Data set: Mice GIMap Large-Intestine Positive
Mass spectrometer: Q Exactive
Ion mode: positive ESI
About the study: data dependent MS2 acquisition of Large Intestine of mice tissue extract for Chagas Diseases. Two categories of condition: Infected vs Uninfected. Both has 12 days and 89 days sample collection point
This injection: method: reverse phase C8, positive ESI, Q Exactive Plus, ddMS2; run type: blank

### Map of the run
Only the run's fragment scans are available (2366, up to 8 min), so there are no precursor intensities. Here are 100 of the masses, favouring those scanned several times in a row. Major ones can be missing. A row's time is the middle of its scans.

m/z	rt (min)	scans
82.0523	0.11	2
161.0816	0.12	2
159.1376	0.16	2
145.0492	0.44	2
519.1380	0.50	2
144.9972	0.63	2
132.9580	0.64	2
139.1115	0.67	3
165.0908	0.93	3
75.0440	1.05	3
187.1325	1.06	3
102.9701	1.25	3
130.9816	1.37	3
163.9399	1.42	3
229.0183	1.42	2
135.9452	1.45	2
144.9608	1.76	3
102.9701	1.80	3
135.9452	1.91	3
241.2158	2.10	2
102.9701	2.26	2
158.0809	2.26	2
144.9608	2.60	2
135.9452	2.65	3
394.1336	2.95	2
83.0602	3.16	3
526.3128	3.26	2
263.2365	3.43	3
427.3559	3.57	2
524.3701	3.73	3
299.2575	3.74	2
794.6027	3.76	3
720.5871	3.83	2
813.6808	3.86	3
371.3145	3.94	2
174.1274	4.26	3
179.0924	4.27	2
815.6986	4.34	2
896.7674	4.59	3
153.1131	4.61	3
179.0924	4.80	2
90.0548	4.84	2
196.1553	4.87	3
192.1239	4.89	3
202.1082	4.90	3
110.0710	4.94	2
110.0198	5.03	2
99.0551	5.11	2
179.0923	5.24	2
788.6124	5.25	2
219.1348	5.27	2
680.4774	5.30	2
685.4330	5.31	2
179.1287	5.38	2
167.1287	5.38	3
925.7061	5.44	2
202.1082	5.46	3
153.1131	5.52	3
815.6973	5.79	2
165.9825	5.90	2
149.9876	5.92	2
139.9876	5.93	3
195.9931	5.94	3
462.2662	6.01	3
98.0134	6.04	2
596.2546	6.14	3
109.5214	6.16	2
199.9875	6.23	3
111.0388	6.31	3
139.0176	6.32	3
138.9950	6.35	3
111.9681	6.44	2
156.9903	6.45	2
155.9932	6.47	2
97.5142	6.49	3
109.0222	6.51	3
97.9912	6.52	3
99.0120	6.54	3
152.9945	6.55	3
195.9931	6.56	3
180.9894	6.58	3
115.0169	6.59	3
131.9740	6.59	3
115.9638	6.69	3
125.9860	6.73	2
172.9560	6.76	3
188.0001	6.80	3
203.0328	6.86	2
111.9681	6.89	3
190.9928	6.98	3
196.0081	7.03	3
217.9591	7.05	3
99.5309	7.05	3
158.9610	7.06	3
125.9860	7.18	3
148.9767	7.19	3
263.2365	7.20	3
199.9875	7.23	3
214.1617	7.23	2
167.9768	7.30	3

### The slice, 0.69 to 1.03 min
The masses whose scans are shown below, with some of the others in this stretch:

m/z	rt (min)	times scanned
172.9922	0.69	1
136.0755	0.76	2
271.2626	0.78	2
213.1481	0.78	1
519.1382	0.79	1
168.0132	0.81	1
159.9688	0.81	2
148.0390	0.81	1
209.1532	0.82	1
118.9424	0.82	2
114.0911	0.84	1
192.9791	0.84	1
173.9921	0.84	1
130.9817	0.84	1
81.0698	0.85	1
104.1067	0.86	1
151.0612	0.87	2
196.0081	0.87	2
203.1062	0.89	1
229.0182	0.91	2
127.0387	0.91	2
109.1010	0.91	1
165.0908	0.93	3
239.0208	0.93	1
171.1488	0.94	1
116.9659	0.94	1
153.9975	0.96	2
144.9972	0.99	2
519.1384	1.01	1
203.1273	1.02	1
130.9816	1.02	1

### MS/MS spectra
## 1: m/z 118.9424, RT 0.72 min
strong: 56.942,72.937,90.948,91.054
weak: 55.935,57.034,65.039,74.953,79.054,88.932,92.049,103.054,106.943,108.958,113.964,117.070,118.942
Reads as iron adduct ion (FeCH3O3+).

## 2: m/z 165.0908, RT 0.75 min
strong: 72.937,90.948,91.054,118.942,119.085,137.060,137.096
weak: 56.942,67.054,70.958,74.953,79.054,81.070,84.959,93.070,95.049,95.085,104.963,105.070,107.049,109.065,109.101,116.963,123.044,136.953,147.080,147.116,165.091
Ion C10H13O2+, likely [M+H]+ of C10H12O2; structure open.
Chance of each structure for C10H12O2 [M+H]+:
  Thymoquinone, CC1=CC(=O)C(C(C)C)=CC1=O: 0.15
  4-Isopropylbenzoic acid, CC(C)c1ccc(C(=O)O)cc1: 0.06
  not listed: 0.79
Peaks:
  165.091: C10H13O2+ (precursor)
  147.080: C10H11O+ (loss of H2O)
  137.096: C9H13O+ (loss of CO)
  137.060: C8H9O2+ (loss of C2H4)
  123.044: C7H7O2+ (loss of C3H6)
  119.085: C9H11+ (loss of CH2O2)
  109.101: C8H13+ (loss of C2O2)
  109.065: C7H9O+ (loss of C3H4O)
  107.049: C7H7O+ (loss of C3H6O)
  105.070: C8H9+ (loss of C2H4O2)
  95.085: C7H11+ (loss of C3H2O2)
  95.049: C6H7O+ (loss of C4H6O)
  93.070: C7H9+ (loss of C3H4O2)
  91.054: C7H7+ (loss of C3H6O2)
  81.070: C6H9+ (loss of C4H4O2)
  79.054: C6H7+ (loss of C4H6O2)
  67.054: C5H7+ (loss of C5H6O2)

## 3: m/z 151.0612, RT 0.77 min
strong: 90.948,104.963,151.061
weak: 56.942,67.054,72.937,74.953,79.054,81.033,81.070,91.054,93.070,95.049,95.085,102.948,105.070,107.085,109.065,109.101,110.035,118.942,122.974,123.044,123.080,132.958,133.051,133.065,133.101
Ion C6H7N4O+, likely [M+H]+ of C6H6N4O; structure open. Much of the strong signal is not assigned to this ion.

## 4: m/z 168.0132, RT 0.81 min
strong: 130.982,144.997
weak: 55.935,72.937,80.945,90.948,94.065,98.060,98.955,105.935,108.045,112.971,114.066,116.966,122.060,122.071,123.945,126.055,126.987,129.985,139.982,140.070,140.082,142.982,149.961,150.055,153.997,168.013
Reads as inorganic or metal-containing ion. This scan alone may not settle the call.

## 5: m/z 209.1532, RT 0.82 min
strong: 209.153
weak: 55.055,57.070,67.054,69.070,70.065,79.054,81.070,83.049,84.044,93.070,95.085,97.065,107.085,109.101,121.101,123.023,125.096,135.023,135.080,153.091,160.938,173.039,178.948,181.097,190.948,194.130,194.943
Losses from the precursor: C4H8 to 153.091. Low-mass fragments fit 153.091 C9H13O2+, 135.080 C9H11O+, 125.096 C8H13O+, 121.101 C9H13+, 109.101 C8H13+, 107.085 C8H11+, 97.065 C6H9O+, 95.085 C7H11+, 93.070 C7H9+, 83.049 C5H7O+, 81.070 C6H9+, 79.054 C6H7+, 69.070 C5H9+, 67.054 C5H7+, 57.070 C4H9+, 55.055 C4H7+. No formula scored well. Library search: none.

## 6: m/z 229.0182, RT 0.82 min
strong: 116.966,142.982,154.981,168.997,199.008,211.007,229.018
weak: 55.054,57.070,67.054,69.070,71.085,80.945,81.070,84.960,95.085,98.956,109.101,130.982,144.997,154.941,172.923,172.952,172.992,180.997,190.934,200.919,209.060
Losses from the precursor: H2O to 211.007, CH2O to 199.008, C2H4O2 to 168.997. Low-mass fragments fit 67.054 C5H7+, 55.054 C4H7+. No formula scored well. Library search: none.

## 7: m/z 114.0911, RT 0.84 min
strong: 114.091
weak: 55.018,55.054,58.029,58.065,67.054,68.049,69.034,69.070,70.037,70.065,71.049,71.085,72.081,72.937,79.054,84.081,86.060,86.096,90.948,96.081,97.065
[M+H]+ of C6H11NO; best candidate, uncertain: Caprolactam, OC1=NCCCCC1.
Chance of each structure:
  Caprolactam, OC1=NCCCCC1 as [M+H]+: 0.67
  Aminocaproic acid, NCCCCCC(=O)O as [M+H-H2O]+: 0.04
  not listed: 0.29
Peaks:
  114.091: C6H12NO+ (precursor)
  97.065: C6H9O+ (loss of NH3)
  96.081: C6H10N+ (loss of H2O)
  86.096: C5H12N+ (loss of CO)
  86.060: C4H8NO+ (loss of C2H4)
  79.054: C6H7+ (loss of H2O + NH3)
  72.081: C4H10N+ (loss of C2H2O)
  71.085: C5H11+ (loss of HNCO)
  71.049: C4H7O+ (loss of C2H5N)
  70.065: C4H8N+ (loss of C2H4O)
  69.070: C5H9+ (loss of CH3NO)
  69.034: C4H5O+ (loss of C2H7N)
  68.049: C4H6N+ (loss of C2H6O)
  67.054: C5H7+ (loss of CH5NO)
  58.029: C2H4NO+ (loss of C4H8)
  55.054: C4H7+ (loss of C2H5NO)
  55.018: C3H3O+ (loss of C3H9N)

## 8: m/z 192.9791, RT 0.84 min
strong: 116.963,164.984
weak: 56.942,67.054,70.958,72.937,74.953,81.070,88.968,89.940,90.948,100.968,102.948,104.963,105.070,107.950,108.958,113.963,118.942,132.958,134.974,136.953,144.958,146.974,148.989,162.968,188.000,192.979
Reads as iron adduct ion (FeC4H9O5+).

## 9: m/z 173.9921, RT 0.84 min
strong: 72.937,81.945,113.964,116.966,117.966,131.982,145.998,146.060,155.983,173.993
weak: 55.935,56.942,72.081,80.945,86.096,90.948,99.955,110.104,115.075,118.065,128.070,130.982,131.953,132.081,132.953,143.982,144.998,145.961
Losses from the precursor: CO to 145.998, C2H4 to 145.961, CH2O to 143.982, C2H2O to 131.982. No formula scored well. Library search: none.

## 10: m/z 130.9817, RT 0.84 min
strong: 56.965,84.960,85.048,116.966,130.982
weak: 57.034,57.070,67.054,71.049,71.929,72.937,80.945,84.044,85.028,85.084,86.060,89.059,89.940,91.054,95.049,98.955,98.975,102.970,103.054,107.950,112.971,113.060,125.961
Losses from the precursor: H2O to 112.971. No formula scored well. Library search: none.

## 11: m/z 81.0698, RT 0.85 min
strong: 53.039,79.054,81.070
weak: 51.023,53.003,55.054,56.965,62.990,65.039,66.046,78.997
Composition C6H9+; not identified further.

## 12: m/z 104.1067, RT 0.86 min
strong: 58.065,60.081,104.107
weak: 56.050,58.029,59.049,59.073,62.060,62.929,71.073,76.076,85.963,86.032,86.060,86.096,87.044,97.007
Composition C5H14NO+; not identified further.
Peaks:
  104.107: C5H14NO+ (precursor)
  86.096: C5H12N+ (loss of H2O)
  76.076: C3H10NO+ (loss of C2H4)
  62.060: C2H8NO+ (loss of C3H6)
  60.081: C3H10N+ (loss of C2H4O)
  58.065: C3H8N+ (loss of C2H6O)

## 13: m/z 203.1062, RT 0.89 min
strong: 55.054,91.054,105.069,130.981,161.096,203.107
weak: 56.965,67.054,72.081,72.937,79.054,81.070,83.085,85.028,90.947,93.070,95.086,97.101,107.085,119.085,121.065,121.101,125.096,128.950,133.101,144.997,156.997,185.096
Composition C13H15O2+; not identified further.
Chance of each structure for C13H14O2 [M+H]+:
  CC(=O)c1ccc2c(c1)C=CC(C)(C)O2: 0.12
  not listed: 0.88
Peaks:
  203.107: C13H15O2+ (precursor)
  185.096: C13H13O+ (loss of H2O)
  161.096: C11H13O+ (loss of C2H2O)
  133.101: C10H13+ (loss of C3H2O2)
  121.101: C9H13+ (loss of C4H2O2)
  121.065: C8H9O+ (loss of C5H6O)
  119.085: C9H11+ (loss of C4H4O2)
  107.085: C8H11+ (loss of C5H4O2)
  105.069: C8H9+ (loss of C5H6O2)
  95.086: C7H11+ (loss of C6H4O2)
  93.070: C7H9+ (loss of C6H6O2)
  91.054: C7H7+ (loss of C6H8O2)
  85.028: C4H5O2+ (loss of C9H10)
  83.085: C6H11+ (loss of C7H4O2)
  81.070: C6H9+ (loss of C7H6O2)
  79.054: C6H7+ (loss of C7H8O2)
  67.054: C5H7+ (loss of C8H8O2)
  55.054: C4H7+ (loss of C9H8O2)

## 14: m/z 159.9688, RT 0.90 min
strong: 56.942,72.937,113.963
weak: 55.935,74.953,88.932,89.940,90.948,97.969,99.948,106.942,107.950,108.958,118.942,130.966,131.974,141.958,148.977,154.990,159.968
Reads as inorganic or metal-containing ion.

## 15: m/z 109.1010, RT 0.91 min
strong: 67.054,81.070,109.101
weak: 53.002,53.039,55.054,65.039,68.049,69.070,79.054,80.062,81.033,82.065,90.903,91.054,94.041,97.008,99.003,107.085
Composition C8H13+; not identified further.
Peaks:
  109.101: C8H13+ (precursor)
  81.070: C6H9+ (loss of C2H4)
  79.054: C6H7+ (loss of C2H6)
  67.054: C5H7+ (loss of C3H6)
  65.039: C5H5+ (loss of C3H8)
  55.054: C4H7+ (loss of C4H6)
  53.039: C4H5+ (loss of C4H8)

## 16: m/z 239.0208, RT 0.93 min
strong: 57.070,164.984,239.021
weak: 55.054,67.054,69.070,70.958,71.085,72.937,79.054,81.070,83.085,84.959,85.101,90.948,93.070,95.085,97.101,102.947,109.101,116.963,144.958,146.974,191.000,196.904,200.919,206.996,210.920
Reads as iron adduct ion (FeC6H15O6+).

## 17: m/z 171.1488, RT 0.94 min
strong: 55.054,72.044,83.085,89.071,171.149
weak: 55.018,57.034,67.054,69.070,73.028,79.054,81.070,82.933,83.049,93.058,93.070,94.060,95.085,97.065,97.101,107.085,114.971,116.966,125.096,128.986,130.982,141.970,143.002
Ion C9H19N2O+, likely [M+H]+ of C9H18N2O; structure open. This scan alone may not settle the call.
Chance of each structure for C9H18N2O [M+H]+:
  3-Cyclohexyl-1,1-dimethylurea, CN(C)C(=O)NC1CCCCC1: 0.35
  [(E)-hex-2-enyl] N,N-dimethylcarbamimidate, CCCC=CCOC(=N)N(C)C: 0.03
  not listed: 0.62
Peaks:
  171.149: C9H19N2O+ (precursor)
  125.096: C8H13O+ (loss of CH6N2)
  107.085: C8H11+
  97.101: C7H13+ (loss of C2H6N2O)
  97.065: C6H9O+ (loss of C3H10N2)
  95.085: C7H11+ (loss of C2H8N2O)
  93.070: C7H9+
  89.071: C3H9N2O+ (loss of C6H10)
  83.085: C6H11+ (loss of C3H8N2O)
  83.049: C5H7O+ (loss of C4H12N2)
  81.070: C6H9+ (loss of C3H10N2O)
  79.054: C6H7+
  72.044: C3H6NO+ (loss of C6H13N)
  69.070: C5H9+ (loss of C4H10N2O)
  67.054: C5H7+ (loss of C4H12N2O)
  57.034: C3H5O+ (loss of C6H14N2)
  55.054: C4H7+ (loss of C5H12N2O)
  55.018: C3H3O+ (loss of C6H16N2)

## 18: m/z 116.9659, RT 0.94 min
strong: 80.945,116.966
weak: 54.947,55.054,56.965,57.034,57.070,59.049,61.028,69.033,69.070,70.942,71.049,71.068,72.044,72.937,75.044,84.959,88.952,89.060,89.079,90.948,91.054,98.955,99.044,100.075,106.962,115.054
Losses from the precursor: H2O to 98.955, 2 H2O to 80.945. No formula scored well. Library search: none.

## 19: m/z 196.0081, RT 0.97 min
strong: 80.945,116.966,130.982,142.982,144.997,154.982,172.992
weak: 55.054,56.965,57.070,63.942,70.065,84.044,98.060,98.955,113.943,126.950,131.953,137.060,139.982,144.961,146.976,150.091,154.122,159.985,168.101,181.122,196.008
Reads as inorganic or metal-containing ion.

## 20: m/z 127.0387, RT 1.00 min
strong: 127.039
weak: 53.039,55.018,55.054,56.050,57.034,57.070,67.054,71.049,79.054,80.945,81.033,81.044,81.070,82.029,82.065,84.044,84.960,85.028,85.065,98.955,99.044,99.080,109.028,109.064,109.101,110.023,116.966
Composition C6H7O3+; not identified further.
Peaks:
  127.039: C6H7O3+ (precursor)
  109.028: C6H5O2+ (loss of H2O)
  99.044: C5H7O2+ (loss of CO)
  85.028: C4H5O2+ (loss of C2H2O)
  81.033: C5H5O+ (loss of CH2O2)
  71.049: C4H7O+ (loss of C2O2)
  57.034: C3H5O+ (loss of C3H2O2)
  55.054: C4H7+ (loss of C2O3)
  55.018: C3H3O+ (loss of C3H4O2)
  53.039: C4H5+ (loss of C2H2O3)

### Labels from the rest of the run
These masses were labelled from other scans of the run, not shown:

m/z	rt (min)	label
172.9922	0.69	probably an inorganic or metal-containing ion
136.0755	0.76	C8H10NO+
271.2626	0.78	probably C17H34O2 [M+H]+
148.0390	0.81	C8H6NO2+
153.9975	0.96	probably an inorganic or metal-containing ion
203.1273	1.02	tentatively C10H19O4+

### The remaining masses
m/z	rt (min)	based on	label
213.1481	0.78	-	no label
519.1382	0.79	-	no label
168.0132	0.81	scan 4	probably an inorganic or metal-containing ion
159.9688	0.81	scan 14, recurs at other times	probably an inorganic or metal-containing ion (perhaps background, or a peak's tail)
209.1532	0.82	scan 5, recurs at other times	no label (perhaps background, or a peak's tail)
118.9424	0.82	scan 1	probably an iron adduct ion
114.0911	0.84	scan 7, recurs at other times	tentatively Caprolactam, C6H11NO [M+H]+, usually a lab contaminant (perhaps background, or a peak's tail)
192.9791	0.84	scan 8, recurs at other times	probably an iron adduct ion (perhaps background, or a peak's tail)
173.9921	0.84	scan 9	no label
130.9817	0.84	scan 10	no label
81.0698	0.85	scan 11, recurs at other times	probably C6H9+ (perhaps background, or a peak's tail)
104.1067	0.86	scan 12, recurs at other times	C5H14NO+ (perhaps background, or a peak's tail)
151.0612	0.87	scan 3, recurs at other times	probably C6H6N4O [M+H]+ (the spectrum may be mixed) (perhaps background, or a peak's tail)
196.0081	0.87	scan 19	probably an inorganic or metal-containing ion
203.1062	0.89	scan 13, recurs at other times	C13H15O2+ (perhaps background, or a peak's tail)
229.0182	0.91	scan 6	no label
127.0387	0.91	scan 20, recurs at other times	C6H7O3+ (perhaps background, or a peak's tail)
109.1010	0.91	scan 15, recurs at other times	C8H13+ (perhaps background, or a peak's tail)
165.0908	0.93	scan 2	probably C10H12O2 [M+H]+
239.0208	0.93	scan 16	probably an iron adduct ion
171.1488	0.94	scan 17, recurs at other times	probably C9H18N2O [M+H]+ (perhaps background, or a peak's tail)
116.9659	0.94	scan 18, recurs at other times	no label (perhaps background, or a peak's tail)
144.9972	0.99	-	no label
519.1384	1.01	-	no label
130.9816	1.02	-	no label